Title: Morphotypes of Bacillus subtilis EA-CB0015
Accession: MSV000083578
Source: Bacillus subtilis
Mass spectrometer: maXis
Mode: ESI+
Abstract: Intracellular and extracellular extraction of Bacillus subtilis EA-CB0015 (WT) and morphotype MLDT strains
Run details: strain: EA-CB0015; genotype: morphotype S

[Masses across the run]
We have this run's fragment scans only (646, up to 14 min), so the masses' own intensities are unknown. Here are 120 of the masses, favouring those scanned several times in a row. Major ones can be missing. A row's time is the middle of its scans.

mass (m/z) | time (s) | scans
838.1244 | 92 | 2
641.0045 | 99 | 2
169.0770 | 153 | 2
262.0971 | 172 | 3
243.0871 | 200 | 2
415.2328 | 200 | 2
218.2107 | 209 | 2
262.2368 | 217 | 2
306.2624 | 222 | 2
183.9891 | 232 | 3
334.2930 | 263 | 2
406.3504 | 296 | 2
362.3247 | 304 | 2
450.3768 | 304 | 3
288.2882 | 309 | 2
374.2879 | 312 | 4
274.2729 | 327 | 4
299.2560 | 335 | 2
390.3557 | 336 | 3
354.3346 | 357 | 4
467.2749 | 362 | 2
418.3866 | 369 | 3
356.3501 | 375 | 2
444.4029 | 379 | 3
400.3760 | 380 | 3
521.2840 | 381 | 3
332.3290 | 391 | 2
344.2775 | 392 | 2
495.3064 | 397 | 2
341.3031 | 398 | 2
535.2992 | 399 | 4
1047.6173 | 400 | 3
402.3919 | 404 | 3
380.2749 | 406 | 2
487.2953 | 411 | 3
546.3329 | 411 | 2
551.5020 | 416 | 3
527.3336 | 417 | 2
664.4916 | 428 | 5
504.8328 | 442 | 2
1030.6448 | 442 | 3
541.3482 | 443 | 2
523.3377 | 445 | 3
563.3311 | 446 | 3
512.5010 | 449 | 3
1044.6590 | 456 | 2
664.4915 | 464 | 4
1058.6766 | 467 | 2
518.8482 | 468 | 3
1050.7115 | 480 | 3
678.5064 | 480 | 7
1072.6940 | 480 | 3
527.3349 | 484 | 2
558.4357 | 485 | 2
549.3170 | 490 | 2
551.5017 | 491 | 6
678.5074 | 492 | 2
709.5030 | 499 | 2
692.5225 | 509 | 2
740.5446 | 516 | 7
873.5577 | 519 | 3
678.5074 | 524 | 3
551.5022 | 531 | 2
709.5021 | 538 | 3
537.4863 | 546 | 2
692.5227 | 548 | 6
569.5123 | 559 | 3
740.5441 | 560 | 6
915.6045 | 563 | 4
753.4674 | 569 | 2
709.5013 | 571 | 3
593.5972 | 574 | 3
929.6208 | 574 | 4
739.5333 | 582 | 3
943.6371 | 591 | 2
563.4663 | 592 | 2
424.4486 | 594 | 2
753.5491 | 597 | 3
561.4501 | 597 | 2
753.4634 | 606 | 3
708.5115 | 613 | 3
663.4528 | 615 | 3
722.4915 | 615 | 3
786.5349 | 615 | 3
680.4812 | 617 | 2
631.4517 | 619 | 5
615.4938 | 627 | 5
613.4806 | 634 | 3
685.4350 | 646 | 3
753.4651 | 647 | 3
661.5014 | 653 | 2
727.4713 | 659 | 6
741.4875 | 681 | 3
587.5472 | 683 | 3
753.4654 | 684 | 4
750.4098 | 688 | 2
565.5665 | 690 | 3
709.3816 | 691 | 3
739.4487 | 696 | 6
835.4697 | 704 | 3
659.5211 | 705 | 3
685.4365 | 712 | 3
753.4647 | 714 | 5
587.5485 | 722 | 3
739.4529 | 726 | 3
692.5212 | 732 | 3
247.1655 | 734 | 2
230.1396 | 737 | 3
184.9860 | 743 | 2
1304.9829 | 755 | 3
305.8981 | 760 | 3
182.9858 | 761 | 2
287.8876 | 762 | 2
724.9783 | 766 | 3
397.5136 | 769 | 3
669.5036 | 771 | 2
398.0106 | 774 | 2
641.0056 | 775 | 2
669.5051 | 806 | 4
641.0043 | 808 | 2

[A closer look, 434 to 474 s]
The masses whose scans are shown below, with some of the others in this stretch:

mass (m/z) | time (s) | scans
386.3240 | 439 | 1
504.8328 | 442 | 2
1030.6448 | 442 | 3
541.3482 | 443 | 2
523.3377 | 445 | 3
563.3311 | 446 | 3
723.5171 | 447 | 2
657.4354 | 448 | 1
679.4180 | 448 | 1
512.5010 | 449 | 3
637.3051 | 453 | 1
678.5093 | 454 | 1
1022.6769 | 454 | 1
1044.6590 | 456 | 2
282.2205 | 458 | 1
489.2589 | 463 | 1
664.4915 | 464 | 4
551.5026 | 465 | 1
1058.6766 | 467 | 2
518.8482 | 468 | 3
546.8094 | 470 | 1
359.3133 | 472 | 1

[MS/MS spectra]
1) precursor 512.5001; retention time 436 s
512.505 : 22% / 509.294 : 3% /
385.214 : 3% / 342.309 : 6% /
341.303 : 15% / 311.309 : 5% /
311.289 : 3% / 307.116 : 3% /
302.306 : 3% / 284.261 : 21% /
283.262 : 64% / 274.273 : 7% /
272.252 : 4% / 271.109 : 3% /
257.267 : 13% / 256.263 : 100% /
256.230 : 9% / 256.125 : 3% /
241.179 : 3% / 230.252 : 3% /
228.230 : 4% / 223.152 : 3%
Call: Tentative composition C32H66NO3+. A better scan would help confirm this. (p = 0.77).
Assigned peaks:
256.230 C15H30NO2+
256.263 C16H34NO+
274.273 C16H36NO2+
283.262 C18H35O2+
284.261 C17H34NO2+
512.505 C32H66NO3+ (precursor)

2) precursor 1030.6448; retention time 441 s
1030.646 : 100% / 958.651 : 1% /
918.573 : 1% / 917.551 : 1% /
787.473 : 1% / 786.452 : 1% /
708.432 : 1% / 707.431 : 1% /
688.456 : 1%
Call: [M+Na]+ of C51H89N7O13; probably Surfactin A, CC(C)CCCCCCCC1CC(=O)NC(CCC(=O)O)C(=O)NC(CC(C)C)C(=O)NC(CC(C)C)C(=O)NC(C(C)C)C(=O)NC(CC(=O)O)C(=O)NC(CC(C)C)C(=O)NC(CC(C)C)C(=O)O1 or a near isomer. Another ion of the same compound would help confirm this. (p = 0.76)

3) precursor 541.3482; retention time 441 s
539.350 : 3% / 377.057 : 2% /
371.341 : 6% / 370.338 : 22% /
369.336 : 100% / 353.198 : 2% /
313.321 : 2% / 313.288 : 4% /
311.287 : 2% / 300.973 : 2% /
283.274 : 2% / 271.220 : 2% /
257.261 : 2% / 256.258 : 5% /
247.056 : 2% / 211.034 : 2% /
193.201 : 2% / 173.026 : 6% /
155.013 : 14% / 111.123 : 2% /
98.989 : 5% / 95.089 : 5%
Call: Probably LPG 20:0, C26H53O9P, as [M+H]+. A better scan would help confirm this. (p = 0.74).
Assigned peaks:
313.288 C23H37+
369.336 C23H45O3+

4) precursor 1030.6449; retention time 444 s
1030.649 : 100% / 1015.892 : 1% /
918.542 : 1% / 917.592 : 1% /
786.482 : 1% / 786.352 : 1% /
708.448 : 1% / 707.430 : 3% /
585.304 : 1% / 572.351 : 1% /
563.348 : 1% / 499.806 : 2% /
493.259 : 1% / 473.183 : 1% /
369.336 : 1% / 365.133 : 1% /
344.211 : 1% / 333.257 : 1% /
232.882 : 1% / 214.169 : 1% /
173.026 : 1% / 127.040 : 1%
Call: [M+Na]+ of C51H89N7O13; probably Surfactin A, CC(C)CCCCCCCC1CC(=O)NC(CCC(=O)O)C(=O)NC(CC(C)C)C(=O)NC(CC(C)C)C(=O)NC(C(C)C)C(=O)NC(CC(=O)O)C(=O)NC(CC(C)C)C(=O)NC(CC(C)C)C(=O)O1 or a near isomer. Another ion of the same compound would help confirm this. (p = 0.74).
Assigned peaks:
127.040 C6H7O3+
1030.649 C51H89N7NaO13+ (precursor)

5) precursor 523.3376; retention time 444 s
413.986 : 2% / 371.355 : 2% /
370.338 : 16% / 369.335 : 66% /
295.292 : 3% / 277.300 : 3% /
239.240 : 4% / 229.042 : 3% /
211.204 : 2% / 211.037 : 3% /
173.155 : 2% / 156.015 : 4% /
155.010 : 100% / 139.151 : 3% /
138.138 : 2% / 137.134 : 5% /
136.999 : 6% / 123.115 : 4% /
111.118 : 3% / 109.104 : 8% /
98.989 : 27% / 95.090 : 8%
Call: Appears at about the same time as scan 3, and together they fit one molecule, C26H53O9P, as [M+H]+ there and [M+H-H2O]+ here. Probably LPG 20:0, C26H53O9P, as [M+H-H2O]+. (p = 0.76).
Assigned peaks:
136.999 C3H6O4P+
155.010 C3H8O5P+
369.335 C23H45O3+

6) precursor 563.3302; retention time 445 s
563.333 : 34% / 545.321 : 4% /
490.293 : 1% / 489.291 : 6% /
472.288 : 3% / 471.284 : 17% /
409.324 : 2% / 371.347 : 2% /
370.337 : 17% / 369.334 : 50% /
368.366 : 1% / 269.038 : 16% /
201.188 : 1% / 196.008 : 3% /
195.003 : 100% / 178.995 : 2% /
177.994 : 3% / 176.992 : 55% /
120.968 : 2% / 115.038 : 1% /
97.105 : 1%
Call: Comes out with scan 3, and the two masses fit one molecule, C26H53O9P, as [M+H]+ there and [M+Na]+ here. A weak lead: LPG 20:0, C26H53O9P, [M+Na]+. (p = 0.54).
Assigned peaks:
176.992 C3H7NaO5P+
195.003 C3H9NaO6P+
563.333 C26H53NaO9P+ (precursor)

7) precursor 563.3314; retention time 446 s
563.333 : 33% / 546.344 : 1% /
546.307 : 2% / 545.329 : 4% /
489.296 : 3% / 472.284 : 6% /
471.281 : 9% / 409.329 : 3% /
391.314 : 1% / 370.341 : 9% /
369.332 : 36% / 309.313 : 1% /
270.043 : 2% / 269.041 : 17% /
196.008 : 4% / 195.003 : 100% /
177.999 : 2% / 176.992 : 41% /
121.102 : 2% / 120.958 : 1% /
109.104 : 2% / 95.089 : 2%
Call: Appears at about the same time as scan 3, and together they fit one molecule, C26H53O9P, as [M+H]+ there and [M+Na]+ here. A weak lead: LPG 20:0, C26H53O9P, [M+Na]+. (p = 0.53).
Assigned peaks:
176.992 C3H7NaO5P+
195.003 C3H9NaO6P+
563.333 C26H53NaO9P+ (precursor)

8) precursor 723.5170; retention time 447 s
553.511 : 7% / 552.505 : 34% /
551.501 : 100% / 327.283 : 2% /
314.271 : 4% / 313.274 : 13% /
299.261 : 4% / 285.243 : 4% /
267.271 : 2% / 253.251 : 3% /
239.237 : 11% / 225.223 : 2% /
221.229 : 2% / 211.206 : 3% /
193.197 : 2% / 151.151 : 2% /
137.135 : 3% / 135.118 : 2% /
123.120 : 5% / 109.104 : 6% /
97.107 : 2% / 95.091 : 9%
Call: Likely formula C38H75O10P ([M+H]+, ion C38H76O10P+). (p = 0.96).
Assigned peaks:
239.237 C16H31O+
285.243 C17H33O3+
313.274 C19H37O3+

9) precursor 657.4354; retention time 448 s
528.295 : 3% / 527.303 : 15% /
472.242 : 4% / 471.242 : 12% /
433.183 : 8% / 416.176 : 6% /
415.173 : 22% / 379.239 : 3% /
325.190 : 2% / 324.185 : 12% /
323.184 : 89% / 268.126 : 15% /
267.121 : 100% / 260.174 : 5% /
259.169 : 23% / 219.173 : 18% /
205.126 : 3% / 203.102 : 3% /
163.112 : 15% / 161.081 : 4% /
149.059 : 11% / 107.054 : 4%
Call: [M+H]+ of C39H60O8; best candidate, uncertain: CC(C)(C)c1cc(CCC(=O)OCC(CO)(CO)COC(=O)CCc2cc(C(C)(C)C)c(O)c(C(C)(C)C)c2)cc(C(C)(C)C)c1O. (p = 0.64). Likely class: Benzene and substituted derivatives.
Assigned peaks:
149.059 C9H9O2+
163.112 C11H15O+
219.173 C15H23O+
259.169 C17H23O2+
267.121 C14H19O5+
323.184 C18H27O5+
415.173 C23H27O7+
433.183 C23H29O8+
471.242 C27H35O7+
527.303 C31H43O7+
Possible structures for C39H60O8 [M+H]+ (probability):
CC(C)(C)c1cc(CCC(=O)OCC(CO)(CO)COC(=O)CCc2cc(C(C)(C)C)c(O)c(C(C)(C)C)c2)cc(C(C)(C)C)c1O: 64%
CC(C)(C)c1cc(CCC(=O)OCC(C)(COC(=O)CCc2cc(C(C)(C)C)c(O)c(C(C)(C)C)c2)C(O)O)cc(C(C)(C)C)c1O: 7%
other: 29%

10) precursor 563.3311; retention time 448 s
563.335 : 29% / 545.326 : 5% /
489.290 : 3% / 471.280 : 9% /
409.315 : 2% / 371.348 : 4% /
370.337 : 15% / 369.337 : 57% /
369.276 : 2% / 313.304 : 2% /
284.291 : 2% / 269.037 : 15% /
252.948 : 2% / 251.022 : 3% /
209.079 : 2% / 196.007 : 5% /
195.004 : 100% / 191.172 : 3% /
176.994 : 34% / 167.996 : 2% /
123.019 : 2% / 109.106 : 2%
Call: Comes out with scan 3, and the two masses fit one molecule, C26H53O9P, as [M+H]+ there and [M+Na]+ here. A weak lead: LPG 20:0, C26H53O9P, [M+Na]+. (p = 0.53).
Assigned peaks:
195.004 C3H9NaO6P+
369.337 C23H45O3+
545.326 C26H51NaO8P+ (loss of H2O)
563.335 C26H53NaO9P+ (precursor)

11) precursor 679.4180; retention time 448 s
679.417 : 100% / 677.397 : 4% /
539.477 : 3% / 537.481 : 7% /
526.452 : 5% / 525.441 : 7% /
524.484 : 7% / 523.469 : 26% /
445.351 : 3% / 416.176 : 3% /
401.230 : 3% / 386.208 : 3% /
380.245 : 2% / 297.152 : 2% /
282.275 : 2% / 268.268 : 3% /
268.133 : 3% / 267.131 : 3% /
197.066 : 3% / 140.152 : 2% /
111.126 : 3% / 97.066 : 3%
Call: Comes out with scan 9, and together they fit one molecule, C39H60O8, as [M+H]+ there and [M+Na]+ here. So this ion is probably C39H60NaO8+.

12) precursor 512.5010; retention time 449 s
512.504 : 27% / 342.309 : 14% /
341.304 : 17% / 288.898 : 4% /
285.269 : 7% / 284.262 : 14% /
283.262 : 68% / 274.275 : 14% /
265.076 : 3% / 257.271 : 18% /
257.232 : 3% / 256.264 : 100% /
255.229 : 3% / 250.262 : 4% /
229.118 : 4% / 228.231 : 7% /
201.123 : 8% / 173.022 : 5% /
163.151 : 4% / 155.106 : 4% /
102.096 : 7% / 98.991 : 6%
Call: Ion formula C32H66NO3+; adduct and structure open. (p = 0.94).
Assigned peaks:
228.231 C14H30NO+
256.264 C16H34NO+
274.275 C16H36NO2+
283.262 C18H35O2+
341.304 C21H41O3+
512.504 C32H66NO3+ (precursor)

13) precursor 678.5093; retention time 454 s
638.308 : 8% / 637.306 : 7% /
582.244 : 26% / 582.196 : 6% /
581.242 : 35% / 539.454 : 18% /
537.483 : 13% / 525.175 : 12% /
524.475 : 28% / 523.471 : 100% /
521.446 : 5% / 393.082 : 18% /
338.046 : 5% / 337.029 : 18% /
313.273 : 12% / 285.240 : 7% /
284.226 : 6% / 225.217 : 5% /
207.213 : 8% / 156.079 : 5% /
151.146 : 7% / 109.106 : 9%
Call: Likely formula C36H72NO8P ([M+H]+, ion C36H73NO8P+). (p = 0.75). Likely class: Glycerophospholipids.
Assigned peaks:
156.079 C4H15NO3P+
313.273 C19H37O3+
523.471 C33H63O4+
Possible structures for C36H72NO8P [M+H]+ (probability):
CCCCCCCCCCCCCCCC(=O)OCC(COP(=O)(O)OCCCN)OC(=O)CCCCCCCCCCCCC: 5%
CCCCCCCCCCCCCCCC(=O)OC(COC(=O)CCCCCCCCCCCCC)COP(=O)(O)OCCCN: 5%
other: 90%

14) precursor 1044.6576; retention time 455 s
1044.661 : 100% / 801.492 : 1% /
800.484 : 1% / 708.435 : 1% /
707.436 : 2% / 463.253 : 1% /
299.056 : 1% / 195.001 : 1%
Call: [M+Na]+ of C52H91N7O13; probably Surfactin B, CC(C)CCCCCCCCC1CC(=O)NC(CCC(=O)O)C(=O)NC(CC(C)C)C(=O)NC(CC(C)C)C(=O)NC(C(C)C)C(=O)NC(CC(=O)O)C(=O)NC(CC(C)C)C(=O)NC(CC(C)C)C(=O)O1 or a near isomer. (p = 0.82). Likely class: Peptidomimetics.
Possible structures for C52H91N7O13 [M+Na]+ (probability):
Surfactin B, CC(C)CCCCCCCCC1CC(=O)NC(CCC(=O)O)C(=O)NC(CC(C)C)C(=O)NC(CC(C)C)C(=O)NC(C(C)C)C(=O)NC(CC(=O)O)C(=O)NC(CC(C)C)C(=O)NC(CC(C)C)C(=O)O1: 49%
Surfactin, CCCCCCCCCCCC1CC(=O)NC(CCC(=O)O)C(=O)NC(CC(C)C)C(=O)NC(CC(C)C)C(=O)NC(C(C)C)C(=O)NC(CC(=O)O)C(=O)NC(CC(C)C)C(=O)NC(CC(C)C)C(=O)O1: 7%
other: 44%

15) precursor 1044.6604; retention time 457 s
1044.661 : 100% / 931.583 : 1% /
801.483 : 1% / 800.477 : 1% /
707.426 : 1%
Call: [M+Na]+ of C52H91N7O13; probably Surfactin B, CC(C)CCCCCCCCC1CC(=O)NC(CCC(=O)O)C(=O)NC(CC(C)C)C(=O)NC(CC(C)C)C(=O)NC(C(C)C)C(=O)NC(CC(=O)O)C(=O)NC(CC(C)C)C(=O)NC(CC(C)C)C(=O)O1 or a near isomer. A better scan would help confirm this. (p = 0.76).
Possible structures for C52H91N7O13 [M+Na]+ (probability):
Surfactin B, CC(C)CCCCCCCCC1CC(=O)NC(CCC(=O)O)C(=O)NC(CC(C)C)C(=O)NC(CC(C)C)C(=O)NC(C(C)C)C(=O)NC(CC(=O)O)C(=O)NC(CC(C)C)C(=O)NC(CC(C)C)C(=O)O1: 36%
Surfactin, CCCCCCCCCCCC1CC(=O)NC(CCC(=O)O)C(=O)NC(CC(C)C)C(=O)NC(CC(C)C)C(=O)NC(C(C)C)C(=O)NC(CC(=O)O)C(=O)NC(CC(C)C)C(=O)NC(CC(C)C)C(=O)O1: 5%
other: 59%

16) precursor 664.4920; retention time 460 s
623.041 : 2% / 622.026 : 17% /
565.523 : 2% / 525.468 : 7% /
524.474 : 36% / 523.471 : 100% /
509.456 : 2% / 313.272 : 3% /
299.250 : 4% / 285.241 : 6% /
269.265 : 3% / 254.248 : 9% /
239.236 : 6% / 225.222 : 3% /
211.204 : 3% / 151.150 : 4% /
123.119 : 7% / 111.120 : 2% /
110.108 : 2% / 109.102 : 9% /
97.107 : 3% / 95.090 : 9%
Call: Level 3: PE 30:0 | C35H70NO8P | [M+H]+. Only the total of carbons and double bonds is known.
Assigned peaks:
109.102 C8H13+
151.150 C11H19+
239.236 C16H31O+
254.248 C16H32NO+
285.241 C17H33O3+
523.471 C33H63O4+

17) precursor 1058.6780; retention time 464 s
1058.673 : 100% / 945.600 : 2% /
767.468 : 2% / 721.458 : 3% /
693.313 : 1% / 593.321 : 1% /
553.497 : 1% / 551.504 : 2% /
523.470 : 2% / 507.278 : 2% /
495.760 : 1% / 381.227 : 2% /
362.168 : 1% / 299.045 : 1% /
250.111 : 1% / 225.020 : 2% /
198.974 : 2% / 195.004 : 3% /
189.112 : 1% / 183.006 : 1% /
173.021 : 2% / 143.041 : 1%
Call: [M+Na]+ of C53H93N7O13; probably Surfactin C, CC(C)CCCCCCCCCC1CC(O)=NC(CCC(=O)O)C(O)=NC(CC(C)C)C(O)=NC(CC(C)C)C(O)=NC(C(C)C)C(O)=NC(CC(=O)O)C(O)=NC(CC(C)C)C(O)=NC(CC(C)C)C(=O)O1 or a near isomer. A better scan would help confirm this. (p = 0.83).
Possible structures for C53H93N7O13 [M+Na]+ (probability):
Surfactin C, CC(C)CCCCCCCCCC1CC(O)=NC(CCC(=O)O)C(O)=NC(CC(C)C)C(O)=NC(CC(C)C)C(O)=NC(C(C)C)C(O)=NC(CC(=O)O)C(O)=NC(CC(C)C)C(O)=NC(CC(C)C)C(=O)O1: 42%
CCC(C)CCCCCCCCC1CC(O)=NC(CCC(=O)O)C(O)=NC(CC(C)C)C(O)=NC(CC(C)C)C(O)=NC(C(C)C)C(O)=NC(CC(=O)O)C(O)=NC(CC(C)C)C(O)=NC(CC(C)C)C(=O)O1: 4%
other: 54%

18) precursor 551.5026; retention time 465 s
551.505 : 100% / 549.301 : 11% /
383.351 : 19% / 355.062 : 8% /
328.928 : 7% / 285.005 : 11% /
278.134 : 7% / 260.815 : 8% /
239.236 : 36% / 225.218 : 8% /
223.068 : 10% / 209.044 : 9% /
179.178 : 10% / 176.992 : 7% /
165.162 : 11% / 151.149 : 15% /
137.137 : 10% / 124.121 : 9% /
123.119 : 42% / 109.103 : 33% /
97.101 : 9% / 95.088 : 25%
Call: Tentative composition C35H67O4+.

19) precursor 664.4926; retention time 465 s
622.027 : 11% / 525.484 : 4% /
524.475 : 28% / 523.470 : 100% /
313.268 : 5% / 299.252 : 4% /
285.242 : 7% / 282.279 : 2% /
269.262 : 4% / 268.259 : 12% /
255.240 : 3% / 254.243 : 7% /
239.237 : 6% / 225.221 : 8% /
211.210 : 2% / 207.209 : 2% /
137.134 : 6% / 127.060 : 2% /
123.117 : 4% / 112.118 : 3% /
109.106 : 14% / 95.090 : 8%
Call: PE 30:0, C35H70NO8P, [M+H]+; phosphatidylethanolamine by its class-specific fragments. Sum composition; the individual chains are not resolved.
Assigned peaks:
123.117 C9H15+
137.134 C10H17+
225.221 C15H29O+
239.237 C16H31O+
285.242 C17H33O3+
523.470 C33H63O4+

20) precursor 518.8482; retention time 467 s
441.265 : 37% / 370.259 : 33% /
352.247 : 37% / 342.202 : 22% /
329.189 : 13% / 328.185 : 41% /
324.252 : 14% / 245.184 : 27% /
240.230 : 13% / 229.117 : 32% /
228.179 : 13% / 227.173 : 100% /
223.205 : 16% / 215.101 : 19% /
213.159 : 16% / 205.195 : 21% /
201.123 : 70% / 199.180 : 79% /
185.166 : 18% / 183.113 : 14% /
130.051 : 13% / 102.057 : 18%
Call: Formula: undetermined. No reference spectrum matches.

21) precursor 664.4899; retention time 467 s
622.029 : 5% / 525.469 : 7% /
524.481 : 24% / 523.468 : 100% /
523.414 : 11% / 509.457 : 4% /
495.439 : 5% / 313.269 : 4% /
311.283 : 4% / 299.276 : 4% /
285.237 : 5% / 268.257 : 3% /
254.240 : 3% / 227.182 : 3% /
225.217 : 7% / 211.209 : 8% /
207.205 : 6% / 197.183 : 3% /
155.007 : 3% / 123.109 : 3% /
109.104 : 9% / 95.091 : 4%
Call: phosphatidylethanolamine; PE 30:0; C35H70NO8P; [M+H]+.
Assigned peaks:
495.439 C31H59O4+
509.457 C32H61O4+
523.414 C28H60O6P+

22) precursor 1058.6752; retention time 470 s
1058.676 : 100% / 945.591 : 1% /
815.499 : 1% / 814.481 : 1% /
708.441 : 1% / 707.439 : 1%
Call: [M+Na]+ of C53H93N7O13; a weak lead is Surfactin C, CC(C)CCCCCCCCCC1CC(O)=NC(CCC(=O)O)C(O)=NC(CC(C)C)C(O)=NC(CC(C)C)C(O)=NC(C(C)C)C(O)=NC(CC(=O)O)C(O)=NC(CC(C)C)C(O)=NC(CC(C)C)C(=O)O1 or something close to it. (p = 0.52)

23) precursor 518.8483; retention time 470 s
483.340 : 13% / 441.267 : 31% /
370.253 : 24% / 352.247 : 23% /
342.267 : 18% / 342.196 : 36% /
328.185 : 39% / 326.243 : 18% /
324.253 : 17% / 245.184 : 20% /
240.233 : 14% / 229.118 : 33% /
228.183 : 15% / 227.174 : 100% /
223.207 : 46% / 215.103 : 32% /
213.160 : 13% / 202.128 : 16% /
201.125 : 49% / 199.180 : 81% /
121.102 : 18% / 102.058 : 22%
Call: Small ions: 121.102 C9H13+. Formula: undetermined. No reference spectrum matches.

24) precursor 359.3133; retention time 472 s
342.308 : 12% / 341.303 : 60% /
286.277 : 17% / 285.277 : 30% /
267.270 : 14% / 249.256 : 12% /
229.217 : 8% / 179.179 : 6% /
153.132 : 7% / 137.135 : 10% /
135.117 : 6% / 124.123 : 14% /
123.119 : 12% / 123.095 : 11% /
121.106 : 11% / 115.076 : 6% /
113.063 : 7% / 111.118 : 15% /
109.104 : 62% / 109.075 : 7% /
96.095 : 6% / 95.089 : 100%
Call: Precursor loses H2O to 341.303. Small ions: 111.118 C8H15+. Formula: undetermined. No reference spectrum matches.

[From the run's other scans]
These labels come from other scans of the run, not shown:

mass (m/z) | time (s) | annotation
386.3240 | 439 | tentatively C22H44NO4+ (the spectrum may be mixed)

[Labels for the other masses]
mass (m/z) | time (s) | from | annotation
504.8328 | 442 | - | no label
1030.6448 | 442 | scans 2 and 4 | likely Surfactin A or an isomer, C51H89N7O13 [M+Na]+
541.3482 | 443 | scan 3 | likely LPG 20:0, C26H53O9P [M+H]+
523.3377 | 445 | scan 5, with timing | probably [M+H-H2O]+ of the molecule that gives 541.3482 (likely LPG 20:0)
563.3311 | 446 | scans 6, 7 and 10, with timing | probably [M+Na]+ of the molecule that gives 541.3482 (likely LPG 20:0)
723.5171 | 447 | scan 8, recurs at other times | probably C38H75O10P [M+H]+ (perhaps background, or a peak's tail)
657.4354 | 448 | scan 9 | tentatively CC(C)(C)c1cc(CCC(=O)OCC(CO)(CO)COC(=O)CCc2cc(C(C)(C)C)c(O)c(C(C)(C)C)c2)cc(C(C)(C)C)c1O, C39H60O8 [M+H]+, usually a lab contaminant
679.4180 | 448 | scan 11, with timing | probably [M+Na]+ of the molecule that gives 657.4354 (C39H60O8), usually a lab contaminant
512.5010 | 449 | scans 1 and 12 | tentatively C32H66NO3+
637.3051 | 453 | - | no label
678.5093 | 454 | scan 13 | probably C36H72NO8P [M+H]+
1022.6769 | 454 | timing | probably [M+H]+ of the molecule that gives 1044.6590 (likely Surfactin B or an isomer)
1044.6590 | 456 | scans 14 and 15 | likely Surfactin B or an isomer, C52H91N7O13 [M+Na]+
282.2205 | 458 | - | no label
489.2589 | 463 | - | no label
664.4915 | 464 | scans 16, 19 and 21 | PE 30:0, C35H70NO8P [M+H]+
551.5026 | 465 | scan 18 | tentatively C35H67O4+
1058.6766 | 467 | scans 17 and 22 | likely Surfactin C or an isomer, C53H93N7O13 [M+Na]+
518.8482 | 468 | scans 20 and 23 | no label
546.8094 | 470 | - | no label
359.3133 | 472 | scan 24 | no label

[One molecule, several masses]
- At 443 s, 3 masses probably come from one molecule, likely LPG 20:0 (C26H53O9P): 541.3482 [M+H]+, 563.3311 [M+Na]+ and 523.3377 [M+H-H2O]+.
- At 448 s, 2 masses probably come from one molecule, tentatively CC(C)(C)c1cc(CCC(=O)OCC(CO)(CO)COC(=O)CCc2cc(C(C)(C)C)c(O)c(C(C)(C)C)c2)cc(C(C)(C)C)c1O (C39H60O8), usually a lab contaminant: 657.4354 [M+H]+ and 679.4180 [M+Na]+.
- At 456 s, 2 masses probably come from one molecule, likely Surfactin B or an isomer (C52H91N7O13): 1044.6590 [M+Na]+ and 1022.6769 [M+H]+.